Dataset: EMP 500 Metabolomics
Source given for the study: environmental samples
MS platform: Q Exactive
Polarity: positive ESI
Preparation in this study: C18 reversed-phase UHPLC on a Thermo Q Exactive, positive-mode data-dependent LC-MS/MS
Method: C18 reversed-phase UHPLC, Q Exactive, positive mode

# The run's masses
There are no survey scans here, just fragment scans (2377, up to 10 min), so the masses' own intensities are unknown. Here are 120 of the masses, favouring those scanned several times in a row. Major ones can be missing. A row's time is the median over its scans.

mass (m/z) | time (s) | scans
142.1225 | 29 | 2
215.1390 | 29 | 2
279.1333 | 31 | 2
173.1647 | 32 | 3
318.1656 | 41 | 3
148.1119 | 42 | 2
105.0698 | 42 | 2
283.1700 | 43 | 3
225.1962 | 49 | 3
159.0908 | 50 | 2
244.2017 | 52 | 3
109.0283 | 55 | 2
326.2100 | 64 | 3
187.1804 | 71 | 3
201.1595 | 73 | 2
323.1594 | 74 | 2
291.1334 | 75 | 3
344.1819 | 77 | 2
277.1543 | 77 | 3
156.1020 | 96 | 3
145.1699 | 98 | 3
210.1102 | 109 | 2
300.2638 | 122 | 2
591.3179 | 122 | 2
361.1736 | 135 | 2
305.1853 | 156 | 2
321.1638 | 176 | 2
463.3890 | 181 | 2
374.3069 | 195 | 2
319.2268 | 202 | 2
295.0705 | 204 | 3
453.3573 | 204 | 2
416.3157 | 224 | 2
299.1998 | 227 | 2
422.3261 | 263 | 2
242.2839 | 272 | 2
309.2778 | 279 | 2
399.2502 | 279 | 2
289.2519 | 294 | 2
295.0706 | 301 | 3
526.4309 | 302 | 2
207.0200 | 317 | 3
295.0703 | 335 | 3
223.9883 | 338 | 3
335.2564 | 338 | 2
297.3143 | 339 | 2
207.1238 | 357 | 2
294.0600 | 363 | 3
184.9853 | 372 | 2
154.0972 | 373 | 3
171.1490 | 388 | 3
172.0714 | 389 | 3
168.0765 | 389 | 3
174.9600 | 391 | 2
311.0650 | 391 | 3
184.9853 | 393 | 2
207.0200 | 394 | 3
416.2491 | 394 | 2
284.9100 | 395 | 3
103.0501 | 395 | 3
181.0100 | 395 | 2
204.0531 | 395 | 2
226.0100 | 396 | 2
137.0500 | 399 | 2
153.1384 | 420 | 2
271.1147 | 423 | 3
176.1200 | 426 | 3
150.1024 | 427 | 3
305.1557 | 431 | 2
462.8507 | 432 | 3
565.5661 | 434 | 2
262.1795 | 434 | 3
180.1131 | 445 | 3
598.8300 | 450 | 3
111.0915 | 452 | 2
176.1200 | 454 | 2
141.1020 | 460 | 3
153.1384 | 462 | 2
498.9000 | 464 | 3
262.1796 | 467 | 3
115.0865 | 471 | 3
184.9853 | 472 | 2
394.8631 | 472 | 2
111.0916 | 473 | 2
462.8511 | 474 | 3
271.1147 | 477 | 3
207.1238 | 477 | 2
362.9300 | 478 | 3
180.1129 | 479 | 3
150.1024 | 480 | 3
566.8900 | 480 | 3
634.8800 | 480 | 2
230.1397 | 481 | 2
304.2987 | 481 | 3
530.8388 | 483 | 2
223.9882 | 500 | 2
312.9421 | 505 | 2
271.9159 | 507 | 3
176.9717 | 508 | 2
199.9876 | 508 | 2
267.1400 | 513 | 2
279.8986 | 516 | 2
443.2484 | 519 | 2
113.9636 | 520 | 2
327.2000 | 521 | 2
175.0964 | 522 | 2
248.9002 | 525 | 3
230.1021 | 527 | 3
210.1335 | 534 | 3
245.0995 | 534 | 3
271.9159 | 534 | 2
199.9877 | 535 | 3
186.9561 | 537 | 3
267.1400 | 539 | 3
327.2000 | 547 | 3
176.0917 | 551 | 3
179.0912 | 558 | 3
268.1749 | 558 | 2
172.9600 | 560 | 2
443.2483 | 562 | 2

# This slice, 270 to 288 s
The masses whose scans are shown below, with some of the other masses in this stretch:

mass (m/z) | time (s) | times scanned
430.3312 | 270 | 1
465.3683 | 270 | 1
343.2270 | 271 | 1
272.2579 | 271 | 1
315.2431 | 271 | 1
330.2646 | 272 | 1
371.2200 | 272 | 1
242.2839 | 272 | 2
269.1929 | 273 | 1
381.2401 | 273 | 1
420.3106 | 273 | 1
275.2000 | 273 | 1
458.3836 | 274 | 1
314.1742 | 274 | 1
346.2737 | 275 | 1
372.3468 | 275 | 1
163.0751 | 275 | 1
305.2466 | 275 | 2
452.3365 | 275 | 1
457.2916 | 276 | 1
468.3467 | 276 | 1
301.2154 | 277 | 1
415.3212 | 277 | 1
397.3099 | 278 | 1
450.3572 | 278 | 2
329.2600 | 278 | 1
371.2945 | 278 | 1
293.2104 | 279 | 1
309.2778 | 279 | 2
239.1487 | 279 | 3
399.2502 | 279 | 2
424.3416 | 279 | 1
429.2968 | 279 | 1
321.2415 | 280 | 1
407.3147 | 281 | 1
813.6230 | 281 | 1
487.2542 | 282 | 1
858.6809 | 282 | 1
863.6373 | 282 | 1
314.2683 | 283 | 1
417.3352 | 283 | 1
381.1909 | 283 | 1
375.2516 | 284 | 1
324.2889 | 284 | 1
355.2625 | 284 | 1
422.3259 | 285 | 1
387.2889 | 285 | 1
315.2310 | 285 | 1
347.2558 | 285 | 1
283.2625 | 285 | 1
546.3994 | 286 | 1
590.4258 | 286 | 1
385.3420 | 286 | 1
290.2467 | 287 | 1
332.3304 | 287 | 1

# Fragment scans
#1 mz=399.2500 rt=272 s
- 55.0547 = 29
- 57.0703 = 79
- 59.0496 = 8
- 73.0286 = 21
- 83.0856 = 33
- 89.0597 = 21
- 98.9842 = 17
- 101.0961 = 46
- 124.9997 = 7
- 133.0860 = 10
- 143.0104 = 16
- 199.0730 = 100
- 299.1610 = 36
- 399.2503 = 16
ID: C18H39O7P, seen as [M+H]+; assigned to Tri(butoxyethyl)phosphate, CCCCOCCOP(=O)(OCCOCCCC)OCCOCCCC. Class: Organic phosphoric acids and derivatives.
Candidates for C18H39O7P [M+H]+, with the chance of each:
Tri(butoxyethyl)phosphate, CCCCOCCOP(=O)(OCCOCCCC)OCCOCCCC 0.96
none of these 0.04
Peak formulas, by exact mass:
399.2503 C18H40O7P+ (precursor)
299.1610 C12H28O6P+ (C6H12O lost)
199.0730 C6H16O5P+
143.0104 C2H8O5P+
133.0860 C6H13O3+
124.9997 C2H6O4P+
101.0961 C6H13O+
98.9842 H4O4P+
89.0597 C4H9O2+
83.0856 C6H11+
73.0286 C3H5O2+
59.0496 C3H7O+
57.0703 C4H9+
55.0547 C4H7+

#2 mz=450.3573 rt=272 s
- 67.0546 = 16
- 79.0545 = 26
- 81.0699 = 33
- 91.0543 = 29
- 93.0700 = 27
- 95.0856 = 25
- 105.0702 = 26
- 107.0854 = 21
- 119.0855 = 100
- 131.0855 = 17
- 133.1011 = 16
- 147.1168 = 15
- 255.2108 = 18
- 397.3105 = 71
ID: C27H48NO4+; most likely C27H44O4 as [M+NH4]+. No structure assigned. Class: Steroids and steroid derivatives.
Peak formulas, by exact mass:
397.3105 C27H41O2+ (2 H2O + NH3 lost)
147.1168 C11H15+
133.1011 C10H13+
131.0855 C10H11+
119.0855 C9H11+
107.0854 C8H11+
105.0702 C8H9+
95.0856 C7H11+
93.0700 C7H9+
91.0543 C7H7+
81.0699 C6H9+
79.0545 C6H7+
67.0546 C5H7+

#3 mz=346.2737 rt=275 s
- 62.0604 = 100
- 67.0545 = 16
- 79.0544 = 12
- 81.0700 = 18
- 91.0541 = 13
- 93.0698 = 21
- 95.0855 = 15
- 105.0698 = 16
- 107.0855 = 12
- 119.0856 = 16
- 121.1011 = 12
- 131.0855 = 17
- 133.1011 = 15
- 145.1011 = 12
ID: Lipid: NAE 20:5 (C22H35NO2, [M+H]+). The chain is known only by its carbons and double bonds.
Peak formulas, by exact mass:
145.1011 C11H13+
133.1011 C10H13+
131.0855 C10H11+
121.1011 C9H13+
119.0856 C9H11+
107.0855 C8H11+
105.0698 C8H9+
95.0855 C7H11+
93.0698 C7H9+
91.0541 C7H7+
81.0700 C6H9+
79.0544 C6H7+
67.0545 C5H7+
62.0604 C2H8NO+

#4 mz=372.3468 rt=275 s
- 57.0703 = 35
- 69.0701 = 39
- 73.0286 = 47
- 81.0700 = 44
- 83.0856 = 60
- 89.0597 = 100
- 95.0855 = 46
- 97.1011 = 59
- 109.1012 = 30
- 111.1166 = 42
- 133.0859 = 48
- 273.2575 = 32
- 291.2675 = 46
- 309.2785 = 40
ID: Composition C22H46NO3+; not identified further.
Peak formulas, by exact mass:
309.2785 C20H37O2+
291.2675 C20H35O+
273.2575 C20H33+
111.1166 C8H15+
109.1012 C8H13+
97.1011 C7H13+
95.0855 C7H11+
83.0856 C6H11+
81.0700 C6H9+
73.0286 C3H5O2+
69.0701 C5H9+
57.0703 C4H9+

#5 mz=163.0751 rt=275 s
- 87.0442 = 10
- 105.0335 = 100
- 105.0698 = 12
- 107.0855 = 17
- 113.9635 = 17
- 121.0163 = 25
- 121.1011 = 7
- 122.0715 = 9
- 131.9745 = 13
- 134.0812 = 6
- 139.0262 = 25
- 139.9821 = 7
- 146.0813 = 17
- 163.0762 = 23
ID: C10H11O2+; most likely C10H10O2 as [M+H]+. No structure assigned.
Candidates for C10H10O2 [M+H]+, with the chance of each:
Allyl benzoate, C=CCOC(=O)c1ccccc1 0.34
Benzoylacetone, CC(=O)CC(=O)c1ccccc1 0.18
6-prop-2-ynoxycyclohexa-1,3-diene-1-carbaldehyde, C#CCOC1CC=CC=C1C=O 0.11
none of these 0.37
Peak formulas, by exact mass:
163.0762 C10H11O2+ (precursor)
107.0855 C8H11+ (C2O2 lost)
105.0698 C8H9+ (C2H2O2 lost)
105.0335 C7H5O+ (C3H6O lost)
87.0442 C4H7O2+ (C6H4 lost)

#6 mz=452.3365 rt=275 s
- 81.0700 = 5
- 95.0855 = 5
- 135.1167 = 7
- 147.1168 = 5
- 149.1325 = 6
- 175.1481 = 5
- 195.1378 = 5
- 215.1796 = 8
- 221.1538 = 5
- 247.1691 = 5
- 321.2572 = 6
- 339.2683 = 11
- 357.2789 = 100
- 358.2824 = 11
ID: Composition C26H46NO5+; not identified further. Class: Steroids and steroid derivatives.
Peak formulas, by exact mass:
357.2789 C24H37O2+
339.2683 C24H35O+
321.2572 C24H33+
247.1691 C16H23O2+
221.1538 C14H21O2+
215.1796 C16H23+
195.1378 C12H19O2+
175.1481 C13H19+
149.1325 C11H17+
147.1168 C11H15+
135.1167 C10H15+
95.0855 C7H11+
81.0700 C6H9+

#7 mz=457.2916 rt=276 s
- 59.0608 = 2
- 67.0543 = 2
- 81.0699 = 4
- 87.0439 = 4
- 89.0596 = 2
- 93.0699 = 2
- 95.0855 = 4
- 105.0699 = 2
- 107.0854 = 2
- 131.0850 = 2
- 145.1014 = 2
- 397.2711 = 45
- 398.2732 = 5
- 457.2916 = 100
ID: C26H42NaO5+; most likely C26H42O5 as [M+Na]+. No structure assigned.
Peak formulas, by exact mass:
457.2916 C26H42NaO5+ (precursor)
397.2711 C24H38NaO3+ (C2H4O2 lost)
145.1014 C11H13+
131.0850 C10H11+
107.0854 C8H11+
95.0855 C7H11+
93.0699 C7H9+
87.0439 C4H7O2+
81.0699 C6H9+

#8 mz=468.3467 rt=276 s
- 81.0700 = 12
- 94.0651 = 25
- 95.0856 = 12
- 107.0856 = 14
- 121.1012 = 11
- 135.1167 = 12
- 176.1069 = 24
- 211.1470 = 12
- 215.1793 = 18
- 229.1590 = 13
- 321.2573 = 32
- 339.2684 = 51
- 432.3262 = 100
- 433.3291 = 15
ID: [M+H]+ of C30H45NO3; best candidate, uncertain: CC(CCC(=O)Nc1ccccc1)C1CCC2C3CCC4CC(O)CCC4(C)C3CC(O)C12C. Class: Steroids and steroid derivatives.
Candidates for C30H45NO3 [M+H]+, with the chance of each:
CC(CCC(=O)Nc1ccccc1)C1CCC2C3CCC4CC(O)CCC4(C)C3CC(O)C12C 0.53
none of these 0.47
Peak formulas, by exact mass:
432.3262 C30H42NO+ (2 H2O lost)
339.2684 C24H35O+ (C6H11NO2 lost)
321.2573 C24H33+ (C6H13NO3 lost)
229.1590 C16H21O+
215.1793 C16H23+
176.1069 C11H14NO+
135.1167 C10H15+
121.1012 C9H13+
107.0856 C8H11+
95.0856 C7H11+
94.0651 C6H8N+
81.0700 C6H9+

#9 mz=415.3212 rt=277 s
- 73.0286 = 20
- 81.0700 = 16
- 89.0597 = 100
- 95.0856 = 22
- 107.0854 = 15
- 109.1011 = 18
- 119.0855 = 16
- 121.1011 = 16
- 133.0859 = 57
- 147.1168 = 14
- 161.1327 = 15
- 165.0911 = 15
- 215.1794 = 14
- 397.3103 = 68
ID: Composition C27H43O3+; not identified further. Class: Steroids and steroid derivatives.
Peak formulas, by exact mass:
397.3103 C27H41O2+ (H2O lost)
215.1794 C16H23+
165.0911 C10H13O2+
161.1327 C12H17+
147.1168 C11H15+
121.1011 C9H13+
119.0855 C9H11+
109.1011 C8H13+
107.0854 C8H11+
95.0856 C7H11+
81.0700 C6H9+
73.0286 C3H5O2+

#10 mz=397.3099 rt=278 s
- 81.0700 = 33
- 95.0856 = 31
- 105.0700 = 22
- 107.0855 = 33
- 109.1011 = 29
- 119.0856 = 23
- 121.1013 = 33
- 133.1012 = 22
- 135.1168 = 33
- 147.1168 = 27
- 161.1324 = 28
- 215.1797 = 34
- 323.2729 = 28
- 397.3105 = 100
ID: Elutes with scan 2, and the two masses fit one molecule, C27H44O4, as [M+NH4]+ there and [M+H-2H2O]+ here. So this ion is probably C27H41O2+.
Peak formulas, by exact mass:
397.3105 C27H41O2+ (precursor)
323.2729 C24H35+ (C3H6O2 lost)
215.1797 C16H23+ (C11H18O2 lost)
161.1324 C12H17+
147.1168 C11H15+
135.1168 C10H15+
133.1012 C10H13+
121.1013 C9H13+
119.0856 C9H11+
109.1011 C8H13+
107.0855 C8H11+
105.0700 C8H9+
95.0856 C7H11+
81.0700 C6H9+

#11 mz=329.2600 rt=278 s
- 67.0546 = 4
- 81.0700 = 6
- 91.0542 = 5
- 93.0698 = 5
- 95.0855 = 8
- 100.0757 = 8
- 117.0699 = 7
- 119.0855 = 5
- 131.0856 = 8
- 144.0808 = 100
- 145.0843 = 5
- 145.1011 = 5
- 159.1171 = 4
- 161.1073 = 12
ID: Best ion formula, uncertain: C21H33N2O+.
Peak formulas, by exact mass:
161.1073 C10H13N2+ (C11H20O lost)
159.1171 C12H15+ (C9H18N2O lost)
145.1011 C11H13+ (C10H20N2O lost)
144.0808 C10H10N+ (C11H23NO lost)
131.0856 C10H11+ (C11H22N2O lost)
119.0855 C9H11+
117.0699 C9H9+
100.0757 C5H10NO+
95.0855 C7H11+
93.0698 C7H9+
91.0542 C7H7+
81.0700 C6H9+
67.0546 C5H7+

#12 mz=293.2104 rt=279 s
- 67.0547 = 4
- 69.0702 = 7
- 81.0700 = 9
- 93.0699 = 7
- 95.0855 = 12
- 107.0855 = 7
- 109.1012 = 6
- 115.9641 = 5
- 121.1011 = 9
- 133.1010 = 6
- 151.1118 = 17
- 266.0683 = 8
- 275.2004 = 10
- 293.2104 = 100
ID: Composition C18H29O3+; not identified further.
Peak formulas, by exact mass:
293.2104 C18H29O3+ (precursor)
275.2004 C18H27O2+ (H2O lost)
151.1118 C10H15O+ (C8H14O2 lost)
133.1010 C10H13+ (C8H16O3 lost)
121.1011 C9H13+ (C9H16O3 lost)
109.1012 C8H13+ (C10H16O3 lost)
107.0855 C8H11+ (C10H18O3 lost)
95.0855 C7H11+ (C11H18O3 lost)
93.0699 C7H9+
81.0700 C6H9+
69.0702 C5H9+
67.0547 C5H7+

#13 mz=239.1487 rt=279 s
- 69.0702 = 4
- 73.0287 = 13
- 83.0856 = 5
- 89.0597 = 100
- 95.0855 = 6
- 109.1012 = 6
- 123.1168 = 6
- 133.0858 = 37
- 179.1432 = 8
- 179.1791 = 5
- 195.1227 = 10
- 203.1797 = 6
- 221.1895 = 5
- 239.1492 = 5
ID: [M+H]+ of C10H22O6, probably pentaethylene glycol, OCCOCCOCCOCCOCCO. Class: Organooxygen compounds.
Candidates for C10H22O6 [M+H]+, with the chance of each:
pentaethylene glycol, OCCOCCOCCOCCOCCO 0.84
none of these 0.16
Peak formulas, by exact mass:
239.1492 C10H23O6+ (precursor)
195.1227 C8H19O5+ (C2H4O lost)
133.0858 C6H13O3+ (C4H10O3 lost)
123.1168 C9H15+
109.1012 C8H13+
95.0855 C7H11+
89.0597 C4H9O2+ (C6H14O4 lost)
83.0856 C6H11+
73.0287 C3H5O2+
69.0702 C5H9+

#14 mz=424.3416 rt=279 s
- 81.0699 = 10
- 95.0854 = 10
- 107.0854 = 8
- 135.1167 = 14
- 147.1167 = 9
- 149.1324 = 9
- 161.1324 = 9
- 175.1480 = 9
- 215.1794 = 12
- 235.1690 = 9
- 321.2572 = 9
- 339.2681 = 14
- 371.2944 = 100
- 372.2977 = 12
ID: [M+NH4]+ of C25H42O4; probably Methyl Deoxycholate, COC(=O)CCC(C)C1CCC2C3CCC4CC(O)CCC4(C)C3CC(O)C12C or a near isomer. Class: Steroids and steroid derivatives.
Candidates for C25H42O4 [M+NH4]+, with the chance of each:
Methyl Deoxycholate, COC(=O)CCC(C)C1CCC2C3CCC4CC(O)CCC4(C)C3CC(O)C12C 0.39
COC(=O)CCC(C)C1CCC2C3C(O)CC4CC(O)CCC4(C)C3CCC12C 0.08
COC(=O)CCC(C)C1CCC2C3CC(O)C4CC(O)CCC4(C)C3CCC12C 0.04
COC(=O)CCC(C)C1CCC2C3CCC4CC(O)CCC4(C)C3C(O)CC12C 0.03
none of these 0.46
Peak formulas, by exact mass:
371.2944 C25H39O2+ (2 H2O + NH3 lost)
339.2681 C24H35O+
321.2572 C24H33+
235.1690 C15H23O2+ (C10H23NO2 lost)
215.1794 C16H23+
175.1480 C13H19+
161.1324 C12H17+
149.1324 C11H17+
147.1167 C11H15+
135.1167 C10H15+
107.0854 C8H11+
95.0854 C7H11+
81.0699 C6H9+

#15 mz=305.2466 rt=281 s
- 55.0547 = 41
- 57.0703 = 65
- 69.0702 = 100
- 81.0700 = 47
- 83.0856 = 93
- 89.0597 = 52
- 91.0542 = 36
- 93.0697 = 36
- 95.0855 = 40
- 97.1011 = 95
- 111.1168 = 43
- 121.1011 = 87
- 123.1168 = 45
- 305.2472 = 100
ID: C20H33O2+; most likely C20H32O2 as [M+H]+. No structure assigned.
Peak formulas, by exact mass:
305.2472 C20H33O2+ (precursor)
123.1168 C9H15+ (C11H18O2 lost)
121.1011 C9H13+ (C11H20O2 lost)
111.1168 C8H15+ (C12H18O2 lost)
97.1011 C7H13+
95.0855 C7H11+
93.0697 C7H9+
91.0542 C7H7+
83.0856 C6H11+
81.0700 C6H9+
69.0702 C5H9+
57.0703 C4H9+
55.0547 C4H7+

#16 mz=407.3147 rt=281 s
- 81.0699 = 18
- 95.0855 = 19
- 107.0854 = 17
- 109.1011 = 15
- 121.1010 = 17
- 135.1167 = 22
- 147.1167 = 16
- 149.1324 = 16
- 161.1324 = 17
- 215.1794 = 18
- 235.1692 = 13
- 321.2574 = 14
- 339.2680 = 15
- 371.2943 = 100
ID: Elutes with scan 14, and together they fit one molecule, C25H42O4, as [M+NH4]+ there and [M+H]+ here. Neutral formula C25H42O4 ([M+H]+); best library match Methyl Deoxycholate, SMILES COC(=O)CCC(C)C1CCC2C3CCC4CC(O)CCC4(C)C3CC(O)C12C. Stereochemistry is not determined. Compound class: Lipids and lipid-like molecules > Steroids and steroid derivatives.
Peak formulas, by exact mass:
371.2943 C25H39O2+ (2 H2O lost)
339.2680 C24H35O+
321.2574 C24H33+
235.1692 C15H23O2+ (C10H20O2 lost)
215.1794 C16H23+ (C9H20O4 lost)
161.1324 C12H17+
149.1324 C11H17+
147.1167 C11H15+
135.1167 C10H15+
121.1010 C9H13+
109.1011 C8H13+
107.0854 C8H11+
95.0855 C7H11+
81.0699 C6H9+

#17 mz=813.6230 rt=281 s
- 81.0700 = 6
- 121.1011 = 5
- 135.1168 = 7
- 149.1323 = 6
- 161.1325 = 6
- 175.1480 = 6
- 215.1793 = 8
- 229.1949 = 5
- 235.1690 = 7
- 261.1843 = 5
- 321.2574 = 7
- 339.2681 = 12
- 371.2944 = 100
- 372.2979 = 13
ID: Appears at about the same time as scan 14, and the two masses fit one molecule, C25H42O4, as [M+NH4]+ there and [2M+H]+ here. That would make the ion C50H85O8+.
Candidates for C25H42O4 [2M+H]+, with the chance of each:
COC(=O)CCC(C)C1CCC2C3CC(O)C4CC(O)CCC4(C)C3CCC12C 0.21
COC(=O)CCC(C)C1CCC2C3C(O)CC4CC(O)CCC4(C)C3CCC12C 0.14
Methyl Deoxycholate, COC(=O)CCC(C)C1CCC2C3CCC4CC(O)CCC4(C)C3CC(O)C12C 0.04
COC(=O)CCC(C)C1CCC2C3CCC4CC(O)CCC4(C)C3C(O)CC12C 0.04
COC(=O)CCC(C)C1CCC2C3CCC4(O)CC(O)CCC4(C)C3CCC12C 0.03
none of these 0.54
Peak formulas, by exact mass:
371.2944 C25H39O2+
339.2681 C24H35O+
321.2574 C24H33+
261.1843 C17H25O2+
235.1690 C15H23O2+
229.1949 C17H25+
215.1793 C16H23+
175.1480 C13H19+
161.1325 C12H17+
149.1323 C11H17+
135.1168 C10H15+
121.1011 C9H13+
81.0700 C6H9+

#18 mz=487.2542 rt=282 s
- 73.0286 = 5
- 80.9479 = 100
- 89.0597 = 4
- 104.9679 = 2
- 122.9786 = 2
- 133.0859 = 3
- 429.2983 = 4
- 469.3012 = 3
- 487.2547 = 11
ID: Best ion formula, uncertain: C24H39O10+. Another ion of the same compound would help confirm this. Much of the strong signal is not assigned to this ion.

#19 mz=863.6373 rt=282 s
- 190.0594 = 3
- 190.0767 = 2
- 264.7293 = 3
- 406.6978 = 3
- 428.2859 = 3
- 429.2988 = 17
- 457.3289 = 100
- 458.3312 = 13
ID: Best ion formula, uncertain: C52H88NaO8+.
Peak formulas, by exact mass:
457.3289 C27H46NaO4+

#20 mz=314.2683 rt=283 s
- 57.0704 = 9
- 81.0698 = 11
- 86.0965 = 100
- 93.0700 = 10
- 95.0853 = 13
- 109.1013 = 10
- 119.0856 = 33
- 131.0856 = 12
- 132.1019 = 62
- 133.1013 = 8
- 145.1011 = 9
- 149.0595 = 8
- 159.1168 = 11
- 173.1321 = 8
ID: Tentatively 2-(dodecanoylamino)-4-methylpentanoic acid, CCCCCCCCCCCC(=O)NC(CC(C)C)C(=O)O or a related isomer (C18H35NO3, [M+H]+). Class: Carboxylic acids and derivatives.
Peak formulas, by exact mass:
159.1168 C12H15+
145.1011 C11H13+
133.1013 C10H13+
132.1019 C6H14NO2+ (C12H22O lost)
131.0856 C10H11+
119.0856 C9H11+
109.1013 C8H13+
95.0853 C7H11+
93.0700 C7H9+
86.0965 C5H12N+
81.0698 C6H9+
57.0704 C4H9+

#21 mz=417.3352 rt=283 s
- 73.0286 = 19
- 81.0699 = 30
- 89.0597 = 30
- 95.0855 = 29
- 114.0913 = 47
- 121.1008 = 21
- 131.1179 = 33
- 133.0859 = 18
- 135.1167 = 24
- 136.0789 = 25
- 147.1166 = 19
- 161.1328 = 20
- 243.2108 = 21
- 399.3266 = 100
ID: Composition C27H45O3+; not identified further. Class: Steroids and steroid derivatives.
Candidates for C27H46O4 [M+H-H2O]+, with the chance of each:
3beta,12alpha-Dihydroxy-5beta-cholestan-26-oic acid, CC(CCCC(C)C1CCC2C3CCC4CC(O)CCC4(C)C3CC(O)C12C)C(=O)O 0.09
3beta,7beta-Dihydroxy-5beta-cholestan-26-oic acid, CC(CCCC(C)C1CCC2C3C(O)CC4CC(O)CCC4(C)C3CCC12C)C(=O)O 0.09
none of these 0.82
Peak formulas, by exact mass:
399.3266 C27H43O2+ (H2O lost)
243.2108 C18H27+ (C9H18O3 lost)
161.1328 C12H17+
147.1166 C11H15+
135.1167 C10H15+
121.1008 C9H13+
95.0855 C7H11+
81.0699 C6H9+
73.0286 C3H5O2+

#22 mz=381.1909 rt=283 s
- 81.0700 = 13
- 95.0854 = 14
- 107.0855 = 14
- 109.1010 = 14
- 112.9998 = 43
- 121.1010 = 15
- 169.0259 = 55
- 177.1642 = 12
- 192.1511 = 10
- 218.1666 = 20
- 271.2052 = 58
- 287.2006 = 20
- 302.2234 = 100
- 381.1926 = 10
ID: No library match. Formula: undetermined. Small ions: 121.1010 C9H13+, 109.1010 C8H13+, 107.0855 C8H11+, 95.0854 C7H11+, 81.0700 C6H9+.

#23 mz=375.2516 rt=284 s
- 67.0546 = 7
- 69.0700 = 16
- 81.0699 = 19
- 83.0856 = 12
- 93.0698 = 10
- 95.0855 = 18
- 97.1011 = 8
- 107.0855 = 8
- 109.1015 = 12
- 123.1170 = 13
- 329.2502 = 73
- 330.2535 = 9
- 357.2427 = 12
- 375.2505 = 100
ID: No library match. Formula: undetermined. Losses from the precursor: H2O to 357.2427. Small ions: 123.1170 C9H15+, 109.1015 C8H13+, 107.0855 C8H11+, 97.1011 C7H13+, 95.0855 C7H11+, 93.0698 C7H9+, 83.0856 C6H11+, 81.0699 C6H9+, 69.0700 C5H9+, 67.0546 C5H7+.

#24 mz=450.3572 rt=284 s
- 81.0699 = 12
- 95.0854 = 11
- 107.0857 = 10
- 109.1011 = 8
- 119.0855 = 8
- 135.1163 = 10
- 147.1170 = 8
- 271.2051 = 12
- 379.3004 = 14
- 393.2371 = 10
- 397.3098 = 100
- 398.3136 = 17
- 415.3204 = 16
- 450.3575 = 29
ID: C27H48NO4+; most likely C27H44O4 as [M+NH4]+. No structure assigned. Class: Steroids and steroid derivatives.
Candidates for C27H44O4 [M+NH4]+, with the chance of each:
3beta,7alpha-Dihydroxy-5-cholestenoate, CC(CCCC(C)C1CCC2C3C(O)C=C4CC(O)CCC4(C)C3CCC12C)C(=O)O 0.17
CC(CCCC(C)C1CCC2C3=CCC4CC(O)CCC4(C)C3CC(O)C21C)C(=O)O (in silico) 0.03
none of these 0.80
Peak formulas, by exact mass:
450.3575 C27H48NO4+ (precursor)
415.3204 C27H43O3+ (H2O + NH3 lost)
397.3098 C27H41O2+ (2 H2O + NH3 lost)
379.3004 C27H39O+
147.1170 C11H15+
135.1163 C10H15+
119.0855 C9H11+
109.1011 C8H13+
107.0857 C8H11+
95.0854 C7H11+
81.0699 C6H9+

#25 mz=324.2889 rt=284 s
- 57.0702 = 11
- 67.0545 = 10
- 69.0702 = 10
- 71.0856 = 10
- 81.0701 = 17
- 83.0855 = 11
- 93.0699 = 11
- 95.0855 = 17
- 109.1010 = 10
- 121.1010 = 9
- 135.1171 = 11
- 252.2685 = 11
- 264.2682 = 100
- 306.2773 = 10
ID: Composition C20H38NO2+; not identified further.
Peak formulas, by exact mass:
264.2682 C18H34N+ (C2H4O2 lost)
252.2685 C17H34N+ (C3H4O2 lost)
135.1171 C10H15+ (C10H23NO2 lost)
121.1010 C9H13+
109.1010 C8H13+
95.0855 C7H11+
93.0699 C7H9+
83.0855 C6H11+
81.0701 C6H9+
71.0856 C5H11+
69.0702 C5H9+
67.0545 C5H7+
57.0702 C4H9+

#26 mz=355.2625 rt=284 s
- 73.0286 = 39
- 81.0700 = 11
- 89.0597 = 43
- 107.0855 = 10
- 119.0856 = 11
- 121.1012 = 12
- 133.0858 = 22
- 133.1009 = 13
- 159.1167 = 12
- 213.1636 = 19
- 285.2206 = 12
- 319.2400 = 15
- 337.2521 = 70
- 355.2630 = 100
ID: Composition C24H35O2+; not identified further. Possibly formed in the source.
Peak formulas, by exact mass:
355.2630 C24H35O2+ (precursor)
337.2521 C24H33O+ (H2O lost)
285.2206 C20H29O+ (C4H6O lost)
213.1636 C16H21+ (C8H14O2 lost)
159.1167 C12H15+ (C12H20O2 lost)
133.1009 C10H13+
121.1012 C9H13+
119.0856 C9H11+
107.0855 C8H11+
81.0700 C6H9+
73.0286 C3H5O2+

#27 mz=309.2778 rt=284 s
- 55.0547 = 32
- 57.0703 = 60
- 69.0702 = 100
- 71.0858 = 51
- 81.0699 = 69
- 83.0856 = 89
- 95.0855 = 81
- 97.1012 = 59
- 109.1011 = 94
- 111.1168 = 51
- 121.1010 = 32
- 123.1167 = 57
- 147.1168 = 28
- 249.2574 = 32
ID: Composition C20H37O2+; not identified further. Class: Fatty Acyls.
Peak formulas, by exact mass:
249.2574 C18H33+ (C2H4O2 lost)
147.1168 C11H15+
123.1167 C9H15+ (C11H22O2 lost)
121.1010 C9H13+ (C11H24O2 lost)
111.1168 C8H15+ (C12H22O2 lost)
109.1011 C8H13+
97.1012 C7H13+
95.0855 C7H11+
83.0856 C6H11+
81.0699 C6H9+
71.0858 C5H11+
69.0702 C5H9+
57.0703 C4H9+
55.0547 C4H7+

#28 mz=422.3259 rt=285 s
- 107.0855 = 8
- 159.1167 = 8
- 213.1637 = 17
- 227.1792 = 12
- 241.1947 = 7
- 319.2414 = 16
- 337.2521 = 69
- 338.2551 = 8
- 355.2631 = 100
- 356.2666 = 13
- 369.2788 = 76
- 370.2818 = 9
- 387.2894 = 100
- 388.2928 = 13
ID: C25H44NO4+; most likely C25H40O4 as [M+NH4]+. No structure assigned. Class: Steroids and steroid derivatives.
Candidates for C25H40O4 [M+NH4]+, with the chance of each:
COC(=O)CCC(C)C1CCC2C3CCC4CC(=O)CCC4(C)C3CC(O)C12C 0.23
COC(=O)CCC(C)C1CCC2C3CCC4CC(O)CCC4(C)C3C3OC3C12C 0.07
COC(=O)CCC(C)C1CCC2C3CCC4CC(O)CCC4(C)C34OC4CC12C 0.05
7b-Hydroxy-3-oxo-5b-cholan-24-oate, COC(=O)CCC(C)C1CCC2C3C(O)CC4CC(=O)CCC4(C)C3CCC12C 0.05
none of these 0.60
Peak formulas, by exact mass:
387.2894 C25H39O3+ (H2O + NH3 lost)
369.2788 C25H37O2+ (2 H2O + NH3 lost)
355.2631 C24H35O2+
337.2521 C24H33O+
319.2414 C24H31+
227.1792 C17H23+
213.1637 C16H21+
159.1167 C12H15+
107.0855 C8H11+

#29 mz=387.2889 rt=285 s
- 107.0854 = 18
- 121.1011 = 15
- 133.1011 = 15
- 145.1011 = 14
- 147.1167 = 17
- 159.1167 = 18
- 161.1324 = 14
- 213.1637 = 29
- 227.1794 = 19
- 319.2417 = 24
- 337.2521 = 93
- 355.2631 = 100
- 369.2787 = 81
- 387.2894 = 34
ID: Appears at about the same time as scan 28, and the two masses fit one molecule, C25H40O4, as [M+NH4]+ there and [M+H-H2O]+ here. The ion is then C25H39O3+.
Peak formulas, by exact mass:
387.2894 C25H39O3+ (precursor)
369.2787 C25H37O2+ (H2O lost)
355.2631 C24H35O2+ (CH4O lost)
337.2521 C24H33O+
319.2417 C24H31+
227.1794 C17H23+ (C8H16O3 lost)
213.1637 C16H21+ (C9H18O3 lost)
161.1324 C12H17+
159.1167 C12H15+
147.1167 C11H15+
145.1011 C11H13+
133.1011 C10H13+
121.1011 C9H13+
107.0854 C8H11+

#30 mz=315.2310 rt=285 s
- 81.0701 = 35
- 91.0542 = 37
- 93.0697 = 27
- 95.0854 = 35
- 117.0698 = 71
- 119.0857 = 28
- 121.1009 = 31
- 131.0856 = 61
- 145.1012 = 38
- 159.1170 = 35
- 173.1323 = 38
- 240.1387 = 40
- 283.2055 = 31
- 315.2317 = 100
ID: Tentatively the lipid FA 20:5;O methyl ester (C21H32O3, [M+H-H2O]+).
Peak formulas, by exact mass:
315.2317 C21H31O2+ (precursor)
283.2055 C20H27O+ (CH4O lost)
173.1323 C13H17+ (C8H14O2 lost)
159.1170 C12H15+ (C9H16O2 lost)
145.1012 C11H13+ (C10H18O2 lost)
131.0856 C10H11+ (C11H20O2 lost)
121.1009 C9H13+ (C12H18O2 lost)
119.0857 C9H11+ (C12H20O2 lost)
117.0698 C9H9+ (C12H22O2 lost)
95.0854 C7H11+
93.0697 C7H9+
91.0542 C7H7+
81.0701 C6H9+

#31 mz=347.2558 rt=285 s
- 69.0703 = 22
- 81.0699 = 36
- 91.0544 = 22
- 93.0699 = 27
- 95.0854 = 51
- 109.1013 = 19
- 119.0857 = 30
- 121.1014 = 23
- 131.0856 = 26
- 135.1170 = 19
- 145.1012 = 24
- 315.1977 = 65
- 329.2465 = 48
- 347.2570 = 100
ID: Composition C22H35O3+; not identified further.
Peak formulas, by exact mass:
347.2570 C22H35O3+ (precursor)
329.2465 C22H33O2+ (H2O lost)
145.1012 C11H13+
135.1170 C10H15+
131.0856 C10H11+
121.1014 C9H13+
119.0857 C9H11+
109.1013 C8H13+
95.0854 C7H11+
93.0699 C7H9+
91.0544 C7H7+
81.0699 C6H9+
69.0703 C5H9+

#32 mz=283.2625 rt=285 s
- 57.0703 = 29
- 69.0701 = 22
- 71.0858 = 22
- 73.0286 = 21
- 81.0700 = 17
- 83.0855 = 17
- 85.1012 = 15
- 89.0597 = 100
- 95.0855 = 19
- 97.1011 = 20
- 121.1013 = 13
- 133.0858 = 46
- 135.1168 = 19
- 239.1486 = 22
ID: Composition C18H35O2+; not identified further.
Peak formulas, by exact mass:
135.1168 C10H15+
121.1013 C9H13+
97.1011 C7H13+ (C11H22O2 lost)
95.0855 C7H11+ (C11H24O2 lost)
85.1012 C6H13+ (C12H22O2 lost)
83.0855 C6H11+
81.0700 C6H9+
73.0286 C3H5O2+
71.0858 C5H11+
69.0701 C5H9+
57.0703 C4H9+

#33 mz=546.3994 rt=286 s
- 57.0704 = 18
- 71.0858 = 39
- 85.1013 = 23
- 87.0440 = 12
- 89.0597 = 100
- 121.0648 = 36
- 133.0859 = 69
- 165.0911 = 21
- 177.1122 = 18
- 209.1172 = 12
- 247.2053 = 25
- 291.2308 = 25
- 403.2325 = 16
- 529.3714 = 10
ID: Tentatively CCCCCCCCCc1ccc(OCCOCCOCCOCCOCCOCCOCCO)cc1 or a related isomer (C29H52O8, [M+NH4]+). Class: Benzene and substituted derivatives.
Candidates for C29H52O8 [M+NH4]+, with the chance of each:
CCCCCCCCCc1ccc(OCCOCCOCCOCCOCCOCCOCCO)cc1 0.22
CCCCCCC(C)(C)c1ccc(OCCOCCOCCOCCOCCOCCOCCO)cc1 0.18
none of these 0.60
Peak formulas, by exact mass:
529.3714 C29H53O8+ (NH3 lost)
403.2325 C20H35O8+ (C9H21N lost)
291.2308 C19H31O2+
247.2053 C17H27O+
209.1172 C12H17O3+
165.0911 C10H13O2+
121.0648 C8H9O+
87.0440 C4H7O2+
85.1013 C6H13+
71.0858 C5H11+
57.0704 C4H9+

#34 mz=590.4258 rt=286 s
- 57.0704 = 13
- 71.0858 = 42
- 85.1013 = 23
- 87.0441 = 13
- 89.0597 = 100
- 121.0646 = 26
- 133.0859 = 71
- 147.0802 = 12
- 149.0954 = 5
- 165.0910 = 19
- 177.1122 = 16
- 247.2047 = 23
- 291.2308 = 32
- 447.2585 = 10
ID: Tentatively CCCCCCCCCc1ccc(OCCOCCOCCOCCOCCOCCOCCOCCO)cc1 or a related isomer (C31H56O9, [M+NH4]+). Class: Phenol ethers.
Candidates for C31H56O9 [M+NH4]+, with the chance of each:
CCCCCCCCCc1ccc(OCCOCCOCCOCCOCCOCCOCCOCCO)cc1 0.30
CCCCCCC(C)(C)c1ccc(OCCOCCOCCOCCOCCOCCOCCOCCO)cc1 0.20
none of these 0.50
Peak formulas, by exact mass:
447.2585 C22H39O9+ (C9H21N lost)
291.2308 C19H31O2+
247.2047 C17H27O+
165.0910 C10H13O2+
149.0954 C10H13O+
147.0802 C10H11O+
121.0646 C8H9O+
87.0441 C4H7O2+
85.1013 C6H13+
71.0858 C5H11+
57.0704 C4H9+

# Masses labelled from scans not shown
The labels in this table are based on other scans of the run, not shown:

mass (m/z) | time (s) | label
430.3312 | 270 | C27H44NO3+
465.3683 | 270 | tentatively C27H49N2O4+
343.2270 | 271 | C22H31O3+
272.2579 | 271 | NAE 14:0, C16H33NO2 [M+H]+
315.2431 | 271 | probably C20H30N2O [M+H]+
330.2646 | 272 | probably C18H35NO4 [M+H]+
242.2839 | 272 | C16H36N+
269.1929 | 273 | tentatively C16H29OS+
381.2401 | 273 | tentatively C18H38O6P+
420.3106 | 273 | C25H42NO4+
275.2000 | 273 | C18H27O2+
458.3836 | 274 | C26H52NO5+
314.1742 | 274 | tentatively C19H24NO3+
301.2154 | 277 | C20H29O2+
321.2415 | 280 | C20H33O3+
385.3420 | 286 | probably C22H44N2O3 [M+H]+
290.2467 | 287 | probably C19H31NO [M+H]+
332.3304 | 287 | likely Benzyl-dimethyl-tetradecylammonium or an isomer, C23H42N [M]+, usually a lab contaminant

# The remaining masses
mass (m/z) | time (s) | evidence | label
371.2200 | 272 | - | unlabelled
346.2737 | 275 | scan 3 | NAE 20:5, C22H35NO2 [M+H]+
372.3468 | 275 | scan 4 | C22H46NO3+
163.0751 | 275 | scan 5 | probably C10H10O2 [M+H]+
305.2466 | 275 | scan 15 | probably C20H32O2 [M+H]+
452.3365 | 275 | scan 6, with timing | probably [M+NH4]+ of the molecule that gives 457.2916 (C26H42O5)
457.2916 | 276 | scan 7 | probably C26H42O5 [M+Na]+
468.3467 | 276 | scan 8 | tentatively CC(CCC(=O)Nc1ccccc1)C1CCC2C3CCC4CC(O)CCC4(C)C3CC(O)C12C, C30H45NO3 [M+H]+
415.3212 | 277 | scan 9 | C27H43O3+
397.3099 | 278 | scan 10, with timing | probably [M+H-2H2O]+ of the molecule that gives 450.3572 (C27H44O4)
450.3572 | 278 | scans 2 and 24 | probably C27H44O4 [M+NH4]+
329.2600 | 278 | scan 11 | tentatively C21H33N2O+
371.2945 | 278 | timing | probably [M+H-2H2O]+ of the molecule that gives 407.3147 (putatively Methyl Deoxycholate)
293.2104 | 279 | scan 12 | C18H29O3+
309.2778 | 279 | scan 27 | C20H37O2+
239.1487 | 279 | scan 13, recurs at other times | likely pentaethylene glycol, C10H22O6 [M+H]+, usually a lab contaminant (perhaps background, or a peak's tail)
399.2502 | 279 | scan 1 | Tri(butoxyethyl)phosphate, C18H39O7P [M+H]+, usually a lab contaminant
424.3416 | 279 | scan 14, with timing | probably [M+NH4]+ of the molecule that gives 407.3147 (putatively Methyl Deoxycholate)
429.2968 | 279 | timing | probably [M+Na]+ of the molecule that gives 407.3147 (putatively Methyl Deoxycholate)
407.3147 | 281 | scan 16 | putatively Methyl Deoxycholate, C25H42O4 [M+H]+
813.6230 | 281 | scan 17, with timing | probably [2M+H]+ of the molecule that gives 407.3147 (putatively Methyl Deoxycholate)
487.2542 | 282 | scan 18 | tentatively C24H39O10+ (the spectrum may be mixed)
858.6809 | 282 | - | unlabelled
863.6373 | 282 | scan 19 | tentatively C52H88NaO8+
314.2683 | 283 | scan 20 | tentatively 2-(dodecanoylamino)-4-methylpentanoic acid or an isomer, C18H35NO3 [M+H]+
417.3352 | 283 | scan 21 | C27H45O3+
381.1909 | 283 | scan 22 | unlabelled
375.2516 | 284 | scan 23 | unlabelled
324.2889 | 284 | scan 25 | C20H38NO2+
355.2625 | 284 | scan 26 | C24H35O2+
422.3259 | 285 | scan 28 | probably C25H40O4 [M+NH4]+
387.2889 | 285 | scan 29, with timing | probably [M+H-H2O]+ of the molecule that gives 422.3259 (C25H40O4)
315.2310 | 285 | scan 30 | tentatively FA 20:5;O methyl ester, C21H32O3 [M+H-H2O]+
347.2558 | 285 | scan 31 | C22H35O3+
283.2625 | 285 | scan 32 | C18H35O2+
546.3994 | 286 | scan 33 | tentatively CCCCCCCCCc1ccc(OCCOCCOCCOCCOCCOCCOCCO)cc1 or an isomer, C29H52O8 [M+NH4]+, usually a lab contaminant
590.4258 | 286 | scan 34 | tentatively CCCCCCCCCc1ccc(OCCOCCOCCOCCOCCOCCOCCOCCO)cc1 or an isomer, C31H56O9 [M+NH4]+, usually a lab contaminant

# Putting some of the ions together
- At 276 s, 2 masses probably come from one molecule, C26H42O5: 457.2916 [M+Na]+ and 452.3365 [M+NH4]+.
- At 278 s, 2 masses probably come from one molecule, C27H44O4: 450.3572 [M+NH4]+ and 397.3099 [M+H-2H2O]+.
- At 281 s, 5 masses probably come from one molecule, putatively Methyl Deoxycholate (C25H42O4): 407.3147 [M+H]+, 429.2968 [M+Na]+, 424.3416 [M+NH4]+, 371.2945 [M+H-2H2O]+ and 813.6230 [2M+H]+.
- At 285 s, 2 masses probably come from one molecule, C25H40O4: 422.3259 [M+NH4]+ and 387.2889 [M+H-H2O]+.